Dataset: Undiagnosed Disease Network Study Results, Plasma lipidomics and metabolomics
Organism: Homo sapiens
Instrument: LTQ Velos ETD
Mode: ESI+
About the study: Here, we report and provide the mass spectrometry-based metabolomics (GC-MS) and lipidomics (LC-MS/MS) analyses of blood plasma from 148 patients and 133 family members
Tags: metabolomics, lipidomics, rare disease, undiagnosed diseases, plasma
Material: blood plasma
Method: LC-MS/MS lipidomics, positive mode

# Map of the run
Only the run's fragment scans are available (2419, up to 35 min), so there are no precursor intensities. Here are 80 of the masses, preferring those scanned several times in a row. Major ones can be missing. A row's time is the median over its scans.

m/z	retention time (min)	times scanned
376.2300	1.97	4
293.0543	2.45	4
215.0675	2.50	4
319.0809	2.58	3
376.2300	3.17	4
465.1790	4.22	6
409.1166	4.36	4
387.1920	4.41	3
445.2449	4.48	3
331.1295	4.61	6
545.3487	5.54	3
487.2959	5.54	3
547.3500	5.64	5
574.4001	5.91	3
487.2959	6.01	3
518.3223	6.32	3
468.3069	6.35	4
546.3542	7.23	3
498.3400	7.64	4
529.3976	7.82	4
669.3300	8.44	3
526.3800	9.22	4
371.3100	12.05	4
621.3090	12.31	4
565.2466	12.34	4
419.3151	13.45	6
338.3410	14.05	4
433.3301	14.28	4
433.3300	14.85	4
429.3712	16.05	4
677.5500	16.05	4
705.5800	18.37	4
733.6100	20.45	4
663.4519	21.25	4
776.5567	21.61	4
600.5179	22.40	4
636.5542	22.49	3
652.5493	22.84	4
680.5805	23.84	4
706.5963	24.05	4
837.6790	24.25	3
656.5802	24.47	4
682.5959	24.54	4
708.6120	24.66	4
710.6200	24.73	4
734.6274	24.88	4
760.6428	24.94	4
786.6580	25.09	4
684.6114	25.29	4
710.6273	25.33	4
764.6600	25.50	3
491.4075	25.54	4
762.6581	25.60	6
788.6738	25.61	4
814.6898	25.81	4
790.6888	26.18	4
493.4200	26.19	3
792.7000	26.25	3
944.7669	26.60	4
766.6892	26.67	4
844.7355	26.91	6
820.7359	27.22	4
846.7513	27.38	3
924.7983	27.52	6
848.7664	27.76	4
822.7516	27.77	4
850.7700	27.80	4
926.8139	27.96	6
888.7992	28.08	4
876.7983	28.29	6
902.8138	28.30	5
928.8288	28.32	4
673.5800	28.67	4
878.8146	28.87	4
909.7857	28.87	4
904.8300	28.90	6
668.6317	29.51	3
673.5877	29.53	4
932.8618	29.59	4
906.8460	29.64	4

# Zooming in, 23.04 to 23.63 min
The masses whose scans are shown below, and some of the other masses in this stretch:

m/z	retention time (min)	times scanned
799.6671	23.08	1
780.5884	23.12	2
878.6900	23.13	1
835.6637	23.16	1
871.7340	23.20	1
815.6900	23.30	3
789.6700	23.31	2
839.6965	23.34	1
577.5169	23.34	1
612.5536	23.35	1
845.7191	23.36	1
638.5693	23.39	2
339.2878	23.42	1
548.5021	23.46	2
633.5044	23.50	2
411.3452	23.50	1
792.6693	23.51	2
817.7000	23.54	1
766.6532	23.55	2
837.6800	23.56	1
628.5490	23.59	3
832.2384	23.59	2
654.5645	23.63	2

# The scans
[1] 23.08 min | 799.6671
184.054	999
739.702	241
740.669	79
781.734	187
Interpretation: Ion formula probably C46H92N2O6P+. A better scan would help confirm this. Some main peaks are unassigned, so the spectrum may be mixed.

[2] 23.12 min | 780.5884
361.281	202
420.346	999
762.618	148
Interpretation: Ion formula probably C45H83NO7P+. A better scan would help confirm this.
Fragment ions:
- 420.346 = C26H46NO3+

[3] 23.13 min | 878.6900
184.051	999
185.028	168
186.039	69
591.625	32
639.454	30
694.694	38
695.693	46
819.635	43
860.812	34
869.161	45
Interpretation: Ion formula probably C52H95NO7P+. What was isolated is the M+2 isotope of that ion.

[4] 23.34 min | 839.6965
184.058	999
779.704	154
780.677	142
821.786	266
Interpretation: Ion formula probably C49H96N2O6P+. A better scan would help confirm this. Some main peaks are unassigned, so the spectrum may be mixed.

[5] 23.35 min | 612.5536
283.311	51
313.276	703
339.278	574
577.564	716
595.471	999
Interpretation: The ion is C37H74NO5+.

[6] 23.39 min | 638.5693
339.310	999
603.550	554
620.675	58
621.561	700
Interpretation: Ion formula probably C39H76NO5+. A better scan would help confirm this. Some main peaks are unassigned, so the spectrum may be mixed.

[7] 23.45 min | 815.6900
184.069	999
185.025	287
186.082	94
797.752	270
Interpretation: Ion formula probably C47H94N2O6P+. What was isolated is the M+2 isotope of that ion.

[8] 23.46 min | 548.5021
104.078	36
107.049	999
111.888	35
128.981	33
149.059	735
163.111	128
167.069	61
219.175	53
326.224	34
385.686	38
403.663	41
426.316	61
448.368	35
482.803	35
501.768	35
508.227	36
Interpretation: [M+NH4]+ of C35H62O3; probably Irganox 1076, CCCCCCCCCCCCCCCCCCOC(=O)CCc1cc(C(C)(C)C)c(O)c(C(C)(C)C)c1 or a near isomer. Likely class: Fatty Acyls.
Fragment ions:
- 219.175 = C15H23O+
- 167.069 = C9H11O3+
- 163.111 = C11H15O+
- 149.059 = C9H9O2+
- 107.049 = C7H7O+

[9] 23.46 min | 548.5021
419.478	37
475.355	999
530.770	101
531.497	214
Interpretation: The ion is C35H66NO3+. A better scan would help confirm this. Some main peaks are unassigned, so the spectrum may be mixed.

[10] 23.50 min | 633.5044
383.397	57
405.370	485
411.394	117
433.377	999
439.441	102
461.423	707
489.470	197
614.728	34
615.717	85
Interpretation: The ion is C37H70NaO6+. A better scan would help confirm this.

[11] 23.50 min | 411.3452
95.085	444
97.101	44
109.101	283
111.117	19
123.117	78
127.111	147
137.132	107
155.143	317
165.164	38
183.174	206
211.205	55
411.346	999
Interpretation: The ion is C25H47O4+. Likely class: Glycerolipids.
Fragment ions:
- 411.346 = C25H47O4+ (precursor)
- 211.205 = C14H27O+
- 183.174 = C12H23O+
- 165.164 = C12H21+
- 155.143 = C10H19O+
- 137.132 = C10H17+
- 127.111 = C8H15O+
- 123.117 = C9H15+
- 111.117 = C8H15+
- 109.101 = C8H13+
- 97.101 = C7H13+
- 95.085 = C7H11+

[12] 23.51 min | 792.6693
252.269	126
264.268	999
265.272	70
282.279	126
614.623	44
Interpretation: Likely the lipid HexCer 42:2;O2 (C48H91NO8, [M+H-H2O]+).
Fragment ions:
- 614.623 = C42H80NO+
- 282.279 = C18H36NO+
- 264.268 = C18H34N+
- 252.269 = C17H34N+

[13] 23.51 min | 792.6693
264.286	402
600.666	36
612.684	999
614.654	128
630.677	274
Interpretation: The ion is C48H90NO7+. A better scan would help confirm this.

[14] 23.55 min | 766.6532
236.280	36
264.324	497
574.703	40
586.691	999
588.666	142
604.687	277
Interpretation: The ion is C46H88NO7+. A better scan would help confirm this. Some main peaks are unassigned, so the spectrum may be mixed.

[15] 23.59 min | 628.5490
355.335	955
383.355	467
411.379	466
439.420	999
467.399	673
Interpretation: The ion is C37H74NO6+. A better scan would help confirm this.

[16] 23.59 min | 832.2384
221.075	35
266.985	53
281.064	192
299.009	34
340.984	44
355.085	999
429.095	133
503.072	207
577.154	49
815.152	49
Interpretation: Likely siloxane background ion. A better scan would help confirm this.

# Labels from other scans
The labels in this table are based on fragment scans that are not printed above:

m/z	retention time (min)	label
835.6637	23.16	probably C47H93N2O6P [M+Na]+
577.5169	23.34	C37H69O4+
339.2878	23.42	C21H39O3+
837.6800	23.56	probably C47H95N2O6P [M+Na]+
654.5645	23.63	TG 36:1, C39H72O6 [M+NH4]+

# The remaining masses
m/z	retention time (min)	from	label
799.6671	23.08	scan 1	tentatively C46H92N2O6P+ (the spectrum may be mixed)
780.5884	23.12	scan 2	tentatively C45H83NO7P+
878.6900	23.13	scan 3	perhaps an isotope peak of C52H95NO7P+
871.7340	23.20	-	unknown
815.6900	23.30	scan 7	perhaps an isotope peak of C47H94N2O6P+
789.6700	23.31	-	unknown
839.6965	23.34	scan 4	tentatively C49H96N2O6P+ (the spectrum may be mixed)
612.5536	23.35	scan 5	probably C37H74NO5+
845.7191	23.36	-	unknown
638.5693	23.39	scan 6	tentatively C39H76NO5+ (the spectrum may be mixed)
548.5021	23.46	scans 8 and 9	likely Irganox 1076 or an isomer, C35H62O3 [M+NH4]+, usually a lab contaminant
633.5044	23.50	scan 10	probably C37H70NaO6+
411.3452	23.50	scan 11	C25H47O4+
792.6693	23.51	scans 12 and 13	likely HexCer 42:2;O2, C48H91NO8 [M+H-H2O]+
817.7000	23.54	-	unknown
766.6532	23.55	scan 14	probably C46H88NO7+ (the spectrum may be mixed)
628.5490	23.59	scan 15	probably C37H74NO6+
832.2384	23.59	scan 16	probably a siloxane background ion